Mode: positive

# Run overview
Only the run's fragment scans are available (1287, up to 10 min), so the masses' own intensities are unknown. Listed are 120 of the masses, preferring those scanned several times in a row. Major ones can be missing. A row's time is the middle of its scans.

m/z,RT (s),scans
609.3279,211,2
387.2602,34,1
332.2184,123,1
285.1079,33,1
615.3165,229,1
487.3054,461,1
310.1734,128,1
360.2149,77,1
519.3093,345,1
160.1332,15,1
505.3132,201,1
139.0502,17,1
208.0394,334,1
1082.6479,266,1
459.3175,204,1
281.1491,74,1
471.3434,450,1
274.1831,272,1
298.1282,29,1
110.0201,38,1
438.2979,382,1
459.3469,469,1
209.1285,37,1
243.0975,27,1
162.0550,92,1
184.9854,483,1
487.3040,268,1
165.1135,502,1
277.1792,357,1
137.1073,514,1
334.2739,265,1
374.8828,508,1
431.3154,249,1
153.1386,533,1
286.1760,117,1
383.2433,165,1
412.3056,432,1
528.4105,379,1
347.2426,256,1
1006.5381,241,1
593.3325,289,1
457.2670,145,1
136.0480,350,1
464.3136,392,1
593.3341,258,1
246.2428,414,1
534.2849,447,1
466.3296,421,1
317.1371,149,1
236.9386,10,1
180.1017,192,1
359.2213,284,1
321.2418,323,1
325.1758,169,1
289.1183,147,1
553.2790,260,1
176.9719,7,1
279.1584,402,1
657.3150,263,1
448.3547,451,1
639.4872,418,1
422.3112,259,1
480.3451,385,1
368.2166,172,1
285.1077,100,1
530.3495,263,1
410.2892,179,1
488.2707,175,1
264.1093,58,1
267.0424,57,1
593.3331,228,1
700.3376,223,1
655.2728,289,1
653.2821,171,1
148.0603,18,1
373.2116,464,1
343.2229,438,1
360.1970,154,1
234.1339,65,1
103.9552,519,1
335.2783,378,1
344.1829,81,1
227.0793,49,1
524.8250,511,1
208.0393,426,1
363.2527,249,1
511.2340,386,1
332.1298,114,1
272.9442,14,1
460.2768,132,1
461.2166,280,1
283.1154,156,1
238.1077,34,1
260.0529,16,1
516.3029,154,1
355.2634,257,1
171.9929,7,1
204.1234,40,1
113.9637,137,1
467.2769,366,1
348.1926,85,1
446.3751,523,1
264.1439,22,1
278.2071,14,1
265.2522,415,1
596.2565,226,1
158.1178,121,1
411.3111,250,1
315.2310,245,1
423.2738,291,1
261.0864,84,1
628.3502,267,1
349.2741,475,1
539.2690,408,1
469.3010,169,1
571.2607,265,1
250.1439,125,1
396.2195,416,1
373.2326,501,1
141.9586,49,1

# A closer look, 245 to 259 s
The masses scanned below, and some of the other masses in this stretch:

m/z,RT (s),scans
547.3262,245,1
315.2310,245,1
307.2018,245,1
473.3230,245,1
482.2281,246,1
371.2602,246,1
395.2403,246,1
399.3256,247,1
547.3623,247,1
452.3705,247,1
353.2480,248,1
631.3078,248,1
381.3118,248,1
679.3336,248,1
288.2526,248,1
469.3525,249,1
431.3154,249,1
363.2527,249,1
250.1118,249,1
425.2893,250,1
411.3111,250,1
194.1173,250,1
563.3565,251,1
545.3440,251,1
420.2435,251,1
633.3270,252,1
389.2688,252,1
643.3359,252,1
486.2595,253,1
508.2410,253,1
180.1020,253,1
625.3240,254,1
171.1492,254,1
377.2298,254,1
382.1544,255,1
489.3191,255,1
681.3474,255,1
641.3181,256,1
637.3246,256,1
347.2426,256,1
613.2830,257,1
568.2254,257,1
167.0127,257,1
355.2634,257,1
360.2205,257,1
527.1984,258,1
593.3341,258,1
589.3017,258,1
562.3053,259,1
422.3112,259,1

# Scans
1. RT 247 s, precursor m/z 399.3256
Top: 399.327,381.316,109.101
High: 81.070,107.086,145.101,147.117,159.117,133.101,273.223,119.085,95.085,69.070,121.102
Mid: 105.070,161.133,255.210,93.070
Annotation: The ion is C27H43O2+. Estimated probability 1.00. Class: Steroids and steroid derivatives.
Peak assignments: 69.070 = C5H9+; 81.070 = C6H9+; 93.070 = C7H9+; 95.085 = C7H11+; 105.070 = C8H9+; 107.086 = C8H11+; 109.101 = C8H13+; 119.085 = C9H11+; 121.102 = C9H13+; 133.101 = C10H13+; 145.101 = C11H13+; 147.117 = C11H15+; 159.117 = C12H15+; 161.133 = C12H17+; 255.210 = C19H27+; 273.223 = C19H29O+; 381.316 = C27H41O+; 399.327 = C27H43O2+ precursor

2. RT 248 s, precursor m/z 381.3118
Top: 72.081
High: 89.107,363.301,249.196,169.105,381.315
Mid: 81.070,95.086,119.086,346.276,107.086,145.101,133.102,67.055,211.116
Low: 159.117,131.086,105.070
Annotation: Ion C22H41N2O3+, likely [M+H]+ of C22H40N2O3; structure open. Estimated probability 0.76.
Peak assignments: 67.055 = C5H7+; 72.081 = C4H10N+; 81.070 = C6H9+; 89.107 = C4H13N2+; 95.086 = C7H11+; 105.070 = C8H9+; 107.086 = C8H11+; 119.086 = C9H11+; 131.086 = C10H11+; 133.102 = C10H13+; 145.101 = C11H13+; 159.117 = C12H15+; 249.196 = C15H25N2O+; 346.276 = C22H36NO2+; 363.301 = C22H39N2O2+; 381.315 = C22H41N2O3+ precursor
Chance of each structure for C22H40N2O3 [M+H]+: CCCCCC(O)C=CC1CCC(=O)C1CCCCC(=O)NCCCCN (in silico) (0.11); not listed (0.89)

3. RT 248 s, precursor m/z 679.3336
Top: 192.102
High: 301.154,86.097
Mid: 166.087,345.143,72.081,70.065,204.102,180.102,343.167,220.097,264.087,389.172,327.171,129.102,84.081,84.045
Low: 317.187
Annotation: Fragments with one fitting formula: 129.102 C6H13N2O+, 86.097 C5H12N+, 84.081 C5H10N+, 84.045 C4H6NO+, 72.081 C4H10N+, 70.065 C4H8N+.

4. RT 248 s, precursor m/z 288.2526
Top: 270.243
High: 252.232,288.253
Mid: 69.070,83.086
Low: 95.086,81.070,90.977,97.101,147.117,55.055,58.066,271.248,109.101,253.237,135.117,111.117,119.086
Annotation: Tentatively the lipid SPB 16:1;O3 (C16H33NO3, [M+H]+). Estimated probability 0.52.
Peak assignments: 55.055 = C4H7+; 58.066 = C3H8N+; 69.070 = C5H9+; 81.070 = C6H9+; 83.086 = C6H11+; 95.086 = C7H11+; 97.101 = C7H13+; 147.117 = C11H15+; 252.232 = C16H30NO+; 270.243 = C16H32NO2+; 288.253 = C16H34NO3+ precursor

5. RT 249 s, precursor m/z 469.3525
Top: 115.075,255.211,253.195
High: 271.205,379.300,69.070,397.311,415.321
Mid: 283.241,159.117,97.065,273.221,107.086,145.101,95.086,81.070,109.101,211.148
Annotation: Ion C27H49O6+, likely [M+H]+ of C27H48O6; structure open. Estimated probability 0.97.
Peak assignments: 69.070 = C5H9+; 81.070 = C6H9+; 95.086 = C7H11+; 97.065 = C6H9O+; 107.086 = C8H11+; 109.101 = C8H13+; 115.075 = C6H11O2+; 145.101 = C11H13+; 159.117 = C12H15+; 211.148 = C16H19+; 253.195 = C19H25+; 255.211 = C19H27+; 379.300 = C27H39O+; 397.311 = C27H41O2+; 415.321 = C27H43O3+

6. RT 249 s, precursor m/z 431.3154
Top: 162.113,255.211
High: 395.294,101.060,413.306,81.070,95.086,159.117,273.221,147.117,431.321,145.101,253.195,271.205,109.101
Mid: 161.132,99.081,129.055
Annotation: The ion is C27H43O4+. Estimated probability 0.99. Class: Steroids and steroid derivatives.
Peak assignments: 81.070 = C6H9+; 95.086 = C7H11+; 99.081 = C6H11O+; 101.060 = C5H9O2+; 109.101 = C8H13+; 129.055 = C6H9O3+; 145.101 = C11H13+; 147.117 = C11H15+; 159.117 = C12H15+; 161.132 = C12H17+; 253.195 = C19H25+; 255.211 = C19H27+; 271.205 = C19H27O+; 273.221 = C19H29O+; 395.294 = C27H39O2+; 413.306 = C27H41O3+

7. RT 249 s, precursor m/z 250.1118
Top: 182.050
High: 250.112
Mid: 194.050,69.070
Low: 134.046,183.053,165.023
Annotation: Tentatively N-(3-methylbut-2-enyl)-2-methylsulfanyl-7H-purin-6-amine, CSc1nc(NCC=C(C)C)c2[nH]cnc2n1 (C11H15N5S, [M+H]+). Estimated probability 0.62.
Peak assignments: 69.070 = C5H9+; 182.050 = C6H8N5S+; 194.050 = C7H8N5S+; 250.112 = C11H16N5S+ precursor
Chance of each structure for C11H15N5S [M+H]+: N-(3-methylbut-2-enyl)-2-methylsulfanyl-7H-purin-6-amine, CSc1nc(NCC=C(C)C)c2[nH]cnc2n1 (0.62); not listed (0.38)

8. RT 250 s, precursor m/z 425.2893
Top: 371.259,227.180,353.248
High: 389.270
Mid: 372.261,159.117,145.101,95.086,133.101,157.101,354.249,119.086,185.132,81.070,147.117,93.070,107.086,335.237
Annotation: The ion is C24H41O6+. Estimated probability 1.00.
Peak assignments: 81.070 = C6H9+; 93.070 = C7H9+; 95.086 = C7H11+; 107.086 = C8H11+; 119.086 = C9H11+; 133.101 = C10H13+; 145.101 = C11H13+; 147.117 = C11H15+; 157.101 = C12H13+; 159.117 = C12H15+; 185.132 = C14H17+; 227.180 = C17H23+; 335.237 = C24H31O+; 353.248 = C24H33O2+; 371.259 = C24H35O3+; 389.270 = C24H37O4+

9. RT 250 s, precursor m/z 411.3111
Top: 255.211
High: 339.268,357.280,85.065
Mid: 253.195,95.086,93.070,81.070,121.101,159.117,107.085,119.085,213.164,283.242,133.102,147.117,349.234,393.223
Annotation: Ion C24H43O5+, likely [M+H]+ of C24H42O5; structure open. Estimated probability 0.92. Class: Steroids and steroid derivatives.
Peak assignments: 81.070 = C6H9+; 85.065 = C5H9O+; 93.070 = C7H9+; 95.086 = C7H11+; 107.085 = C8H11+; 119.085 = C9H11+; 121.101 = C9H13+; 133.102 = C10H13+; 147.117 = C11H15+; 159.117 = C12H15+; 213.164 = C16H21+; 283.242 = C21H31+; 339.268 = C24H35O+; 357.280 = C24H37O2+

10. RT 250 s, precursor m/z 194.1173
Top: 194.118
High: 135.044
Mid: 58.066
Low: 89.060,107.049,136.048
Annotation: Tentatively (4-carboxyphenyl)methyl-trimethylazanium, C[N+](C)(C)Cc1ccc(C(=O)O)cc1 (C11H16NO2, [M]+). Estimated probability 0.58.
Peak assignments: 58.066 = C3H8N+; 135.044 = C8H7O2+; 194.118 = C11H16NO2+ precursor
Chance of each structure for C11H16NO2 [M]+: (4-carboxyphenyl)methyl-trimethylazanium, C[N+](C)(C)Cc1ccc(C(=O)O)cc1 (0.58); (3-carboxyphenyl)methyl-trimethylazanium, C[N+](C)(C)Cc1cccc(C(=O)O)c1 (0.06); not listed (0.36)

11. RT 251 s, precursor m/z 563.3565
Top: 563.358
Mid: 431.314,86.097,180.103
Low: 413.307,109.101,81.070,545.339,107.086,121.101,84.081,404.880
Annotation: Neutral losses: C5H8O4 to 431.314. Fragments with one fitting formula: 121.101 C9H13+, 109.101 C8H13+, 107.086 C8H11+, 86.097 C5H12N+, 84.081 C5H10N+, 81.070 C6H9+.

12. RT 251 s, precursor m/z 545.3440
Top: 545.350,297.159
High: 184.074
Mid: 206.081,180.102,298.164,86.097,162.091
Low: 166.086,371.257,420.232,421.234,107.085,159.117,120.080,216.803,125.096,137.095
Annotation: Fragments with one fitting formula: 159.117 C12H15+, 125.096 C8H13O+, 107.085 C8H11+, 86.097 C5H12N+.

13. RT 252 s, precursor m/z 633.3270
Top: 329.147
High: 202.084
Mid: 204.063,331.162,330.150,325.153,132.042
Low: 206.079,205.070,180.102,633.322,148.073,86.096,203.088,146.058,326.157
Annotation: Ion formula probably C33H46N4NaO7+. This ion alone may not settle the call. Estimated probability 0.74.
Peak assignments: 132.042 = C6H7NNaO+; 148.073 = C7H11NNaO+; 180.102 = C10H14NO2+; 202.084 = C10H13NNaO2+; 204.063 = C9H11NNaO3+; 205.070 = C7H10N4NaO2+; 206.079 = C9H13NNaO3+; 325.153 = C17H22N2NaO3+; 633.322 = C33H46N4NaO7+ precursor

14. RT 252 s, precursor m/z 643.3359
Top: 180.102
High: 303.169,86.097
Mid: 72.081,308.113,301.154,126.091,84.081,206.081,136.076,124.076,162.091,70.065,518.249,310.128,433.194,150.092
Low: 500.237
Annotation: Fragments with one fitting formula: 150.092 C9H12NO+, 136.076 C8H10NO+, 126.091 C7H12NO+, 124.076 C7H10NO+, 86.097 C5H12N+, 84.081 C5H10N+, 72.081 C4H10N+, 70.065 C4H8N+.

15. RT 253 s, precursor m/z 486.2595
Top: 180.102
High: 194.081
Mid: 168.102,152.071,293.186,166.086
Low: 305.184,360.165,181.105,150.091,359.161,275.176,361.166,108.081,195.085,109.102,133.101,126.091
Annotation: Ion C26H36N3O6+, likely [M+H]+ of C26H35N3O6; structure open. Estimated probability 0.80.
Peak assignments: 152.071 = C8H10NO2+; 166.086 = C9H12NO2+; 168.102 = C9H14NO2+; 180.102 = C10H14NO2+; 194.081 = C10H12NO3+; 293.186 = C16H25N2O3+
Chance of each structure for C26H35N3O6 [M+H]+: CCC1C(=O)NC(Cc2[nH]c(Cc3[nH]c(C=O)c(C)c3CCC(=O)O)c(CCC(=O)O)c2C)C1C (in silico) (0.12); not listed (0.88)

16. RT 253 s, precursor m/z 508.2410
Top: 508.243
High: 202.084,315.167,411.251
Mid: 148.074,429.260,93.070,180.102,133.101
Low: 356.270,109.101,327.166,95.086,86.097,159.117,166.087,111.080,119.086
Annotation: Appears at about the same time as scan 15, and together they fit one molecule, C26H35N3O6, as [M+H]+ there and [M+Na]+ here. So this ion is probably C26H35N3NaO6+.
Peak assignments: 86.097 = C5H12N+; 93.070 = C7H9+; 95.086 = C7H11+; 109.101 = C8H13+; 111.080 = C7H11O+; 119.086 = C9H11+; 133.101 = C10H13+; 148.074 = C7H11NNaO+; 159.117 = C12H15+; 166.087 = C9H12NO2+; 180.102 = C10H14NO2+; 202.084 = C10H13NNaO2+; 315.167 = C16H24N2NaO3+; 356.270 = C22H34N3O+; 508.243 = C26H35N3NaO6+ precursor

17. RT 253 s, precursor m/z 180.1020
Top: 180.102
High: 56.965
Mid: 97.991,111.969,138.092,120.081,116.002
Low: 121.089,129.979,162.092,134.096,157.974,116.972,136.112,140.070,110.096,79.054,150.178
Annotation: The ion is C10H14NO2+.

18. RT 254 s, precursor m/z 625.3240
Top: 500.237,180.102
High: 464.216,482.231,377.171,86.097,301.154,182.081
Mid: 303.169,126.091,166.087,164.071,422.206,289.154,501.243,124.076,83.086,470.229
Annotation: Ion C33H45N4O8+, likely [M+H]+ of C33H44N4O8; structure open. Estimated probability 0.94.
Peak assignments: 83.086 = C6H11+; 86.097 = C5H12N+; 124.076 = C7H10NO+; 126.091 = C7H12NO+; 164.071 = C9H10NO2+; 166.087 = C9H12NO2+; 180.102 = C10H14NO2+; 182.081 = C9H12NO3+; 289.154 = C16H21N2O3+; 301.154 = C17H21N2O3+; 303.169 = C17H23N2O3+; 377.171 = C19H25N2O6+; 422.206 = C24H28N3O4+; 464.216 = C23H32N2O8+•; 470.229 = C25H32N3O6+; 482.231 = C31H32NO4+

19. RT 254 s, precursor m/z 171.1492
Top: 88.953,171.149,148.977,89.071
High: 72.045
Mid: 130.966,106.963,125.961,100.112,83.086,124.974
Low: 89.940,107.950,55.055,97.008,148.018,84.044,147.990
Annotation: Ion C9H19N2O+, likely [M+H]+ of C9H18N2O; structure open. Some main peaks are unassigned, so the spectrum may be mixed.

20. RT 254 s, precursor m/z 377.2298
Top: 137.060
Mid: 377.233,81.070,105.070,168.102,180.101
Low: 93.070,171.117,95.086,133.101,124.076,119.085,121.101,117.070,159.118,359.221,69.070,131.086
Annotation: Ion formula probably C20H34NaO5+. Estimated probability 0.53.
Peak assignments: 69.070 = C5H9+; 81.070 = C6H9+; 93.070 = C7H9+; 95.086 = C7H11+; 105.070 = C8H9+; 117.070 = C9H9+; 119.085 = C9H11+; 121.101 = C9H13+; 131.086 = C10H11+; 133.101 = C10H13+; 137.060 = C8H9O2+; 159.118 = C12H15+; 171.117 = C13H15+; 359.221 = C20H32NaO4+; 377.233 = C20H34NaO5+ precursor

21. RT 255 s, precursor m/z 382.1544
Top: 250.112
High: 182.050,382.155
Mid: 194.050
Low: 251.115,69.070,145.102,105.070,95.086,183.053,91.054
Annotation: [M+H]+ of C16H23N5O4S, probably CSc1nc(NCC=C(C)C)c2ncn(C3OC(CO)C(O)C3O)c2n1. Estimated probability 0.74.
Peak assignments: 182.050 = C6H8N5S+; 194.050 = C7H8N5S+; 250.112 = C11H16N5S+ (*n1cnc2c(NCC=C(C)C)nc(SC)nc21); 382.155 = C16H24N5O4S+ precursor
Chance of each structure for C16H23N5O4S [M+H]+: CSc1nc(NCC=C(C)C)c2ncn(C3OC(CO)C(O)C3O)c2n1 (0.74); not listed (0.26)

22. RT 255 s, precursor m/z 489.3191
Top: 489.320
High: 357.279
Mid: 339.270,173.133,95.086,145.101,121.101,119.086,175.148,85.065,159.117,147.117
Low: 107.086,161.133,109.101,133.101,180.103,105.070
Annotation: Ion formula probably C29H45O6+. This ion alone may not settle the call. Estimated probability 0.73.
Peak assignments: 85.065 = C5H9O+; 95.086 = C7H11+; 105.070 = C8H9+; 107.086 = C8H11+; 109.101 = C8H13+; 119.086 = C9H11+; 121.101 = C9H13+; 133.101 = C10H13+; 145.101 = C11H13+; 147.117 = C11H15+; 159.117 = C12H15+; 161.133 = C12H17+; 173.133 = C13H17+; 175.148 = C13H19+; 339.270 = C24H35O+; 357.279 = C24H37O2+; 489.320 = C29H45O6+ precursor

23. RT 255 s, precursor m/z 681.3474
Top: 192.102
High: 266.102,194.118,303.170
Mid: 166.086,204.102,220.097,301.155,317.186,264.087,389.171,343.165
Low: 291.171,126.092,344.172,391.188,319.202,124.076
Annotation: Fragments with one fitting formula: 126.092 C7H12NO+, 124.076 C7H10NO+.

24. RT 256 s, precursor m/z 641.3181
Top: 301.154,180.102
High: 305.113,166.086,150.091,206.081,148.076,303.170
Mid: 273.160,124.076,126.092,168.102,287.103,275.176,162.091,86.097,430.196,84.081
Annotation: Ion formula probably C33H45N4O9+. This ion alone may not settle the call. Estimated probability 0.52.
Peak assignments: 84.081 = C5H10N+; 86.097 = C5H12N+; 124.076 = C7H10NO+; 126.092 = C7H12NO+; 148.076 = C9H10NO+; 150.091 = C9H12NO+; 162.091 = C10H12NO+; 166.086 = C9H12NO2+; 168.102 = C9H14NO2+; 180.102 = C10H14NO2+; 206.081 = C11H12NO3+; 273.160 = C16H21N2O2+; 275.176 = C16H23N2O2+; 287.103 = C15H15N2O4+; 301.154 = C17H21N2O3+; 303.170 = C17H23N2O3+; 305.113 = C15H17N2O5+; 430.196 = C22H28N3O6+

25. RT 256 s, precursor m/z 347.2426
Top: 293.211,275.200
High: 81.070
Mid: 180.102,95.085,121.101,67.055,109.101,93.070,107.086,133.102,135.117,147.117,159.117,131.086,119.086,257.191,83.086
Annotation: Ion C18H35O6+, likely [M+H]+ of C18H34O6; structure open. Estimated probability 0.98.
Peak assignments: 67.055 = C5H7+; 81.070 = C6H9+; 83.086 = C6H11+; 93.070 = C7H9+; 95.085 = C7H11+; 107.086 = C8H11+; 109.101 = C8H13+; 119.086 = C9H11+; 121.101 = C9H13+; 131.086 = C10H11+; 133.102 = C10H13+; 135.117 = C10H15+; 147.117 = C11H15+; 159.117 = C12H15+; 257.191 = C18H25O+; 275.200 = C18H27O2+; 293.211 = C18H29O3+

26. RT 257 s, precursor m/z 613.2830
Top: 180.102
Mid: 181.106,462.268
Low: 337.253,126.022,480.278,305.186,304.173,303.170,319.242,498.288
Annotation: [M+NH4]+ of C26H45NO10S2; a weak lead is 3-Sulfocholyltaurine, CC(CCC(=O)NCCS(=O)(=O)O)C1CCC2C3C(O)CC4CC(OS(=O)(=O)O)CCC4(C)C3CC(O)C12C or something close to it. Estimated probability 0.51.
Peak assignments: 126.022 = C2H8NO3S+; 180.102 = C10H14NO2+; 305.186 = C17H25N2O3+
Chance of each structure for C26H45NO10S2 [M+NH4]+: 3-Sulfocholyltaurine, CC(CCC(=O)NCCS(=O)(=O)O)C1CCC2C3C(O)CC4CC(OS(=O)(=O)O)CCC4(C)C3CC(O)C12C (0.13); CC(CCC(=O)NCCS(=O)(=O)O)C1CCC2C3C(OS(=O)(=O)O)CC4CC(O)CCC4(C)C3CC(O)C12C (0.06); CC(CCC(=O)NCCS(=O)(=O)O)C1CCC2C3C(OS(=O)(=O)O)C(O)C4CC(O)CCC4(C)C3CCC12C (0.04); not listed (0.77)

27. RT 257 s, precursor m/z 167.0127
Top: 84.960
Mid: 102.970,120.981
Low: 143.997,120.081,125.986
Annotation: Reads as inorganic or metal-containing ion. Estimated probability 0.80.

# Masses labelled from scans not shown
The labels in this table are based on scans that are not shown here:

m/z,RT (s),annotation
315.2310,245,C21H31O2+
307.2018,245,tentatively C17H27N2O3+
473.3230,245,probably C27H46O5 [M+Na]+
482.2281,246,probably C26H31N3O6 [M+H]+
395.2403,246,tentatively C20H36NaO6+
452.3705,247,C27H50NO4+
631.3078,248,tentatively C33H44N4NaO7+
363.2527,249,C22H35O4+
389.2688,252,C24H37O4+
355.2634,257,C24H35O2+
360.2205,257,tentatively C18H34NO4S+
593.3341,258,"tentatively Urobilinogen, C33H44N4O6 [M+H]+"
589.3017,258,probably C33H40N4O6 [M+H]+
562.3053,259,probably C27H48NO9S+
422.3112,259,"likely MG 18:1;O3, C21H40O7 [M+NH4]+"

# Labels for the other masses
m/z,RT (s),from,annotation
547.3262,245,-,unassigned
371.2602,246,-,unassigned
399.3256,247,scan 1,C27H43O2+
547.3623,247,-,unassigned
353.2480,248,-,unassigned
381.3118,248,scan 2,probably C22H40N2O3 [M+H]+
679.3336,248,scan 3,unassigned
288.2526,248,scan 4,"tentatively SPB 16:1;O3, C16H33NO3 [M+H]+"
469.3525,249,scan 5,probably C27H48O6 [M+H]+
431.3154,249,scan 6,C27H43O4+
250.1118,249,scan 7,"tentatively N-(3-methylbut-2-enyl)-2-methylsulfanyl-7H-purin-6-amine, C11H15N5S [M+H]+"
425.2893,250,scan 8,C24H41O6+
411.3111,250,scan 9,probably C24H42O5 [M+H]+
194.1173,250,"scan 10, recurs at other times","tentatively (4-carboxyphenyl)methyl-trimethylazanium, C11H16NO2 [M]+, usually a lab contaminant (perhaps background, or a peak's tail)"
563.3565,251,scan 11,unassigned
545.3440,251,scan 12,unassigned
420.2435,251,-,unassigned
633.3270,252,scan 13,tentatively C33H46N4NaO7+
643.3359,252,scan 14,unassigned
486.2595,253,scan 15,probably C26H35N3O6 [M+H]+
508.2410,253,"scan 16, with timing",probably [M+Na]+ of the molecule that gives 486.2595 (C26H35N3O6)
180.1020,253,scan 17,probably C10H14NO2+
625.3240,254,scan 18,probably C33H44N4O8 [M+H]+
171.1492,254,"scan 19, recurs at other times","probably C9H18N2O [M+H]+ (the spectrum may be mixed) (perhaps background, or a peak's tail)"
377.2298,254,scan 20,tentatively C20H34NaO5+
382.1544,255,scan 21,"likely CSc1nc(NCC=C(C)C)c2ncn(C3OC(CO)C(O)C3O)c2n1, C16H23N5O4S [M+H]+"
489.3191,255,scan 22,tentatively C29H45O6+
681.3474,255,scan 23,unassigned
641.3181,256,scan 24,tentatively C33H45N4O9+
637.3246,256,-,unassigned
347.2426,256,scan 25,probably C18H34O6 [M+H]+
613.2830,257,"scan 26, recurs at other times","tentatively 3-Sulfocholyltaurine or an isomer, C26H45NO10S2 [M+NH4]+ (perhaps background, or a peak's tail)"
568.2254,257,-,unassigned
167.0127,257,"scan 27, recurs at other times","probably an inorganic or metal-containing ion (perhaps background, or a peak's tail)"
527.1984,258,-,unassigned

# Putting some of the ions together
- At 253 s, 2 masses probably come from one molecule, C26H35N3O6: 486.2595 [M+H]+ and 508.2410 [M+Na]+.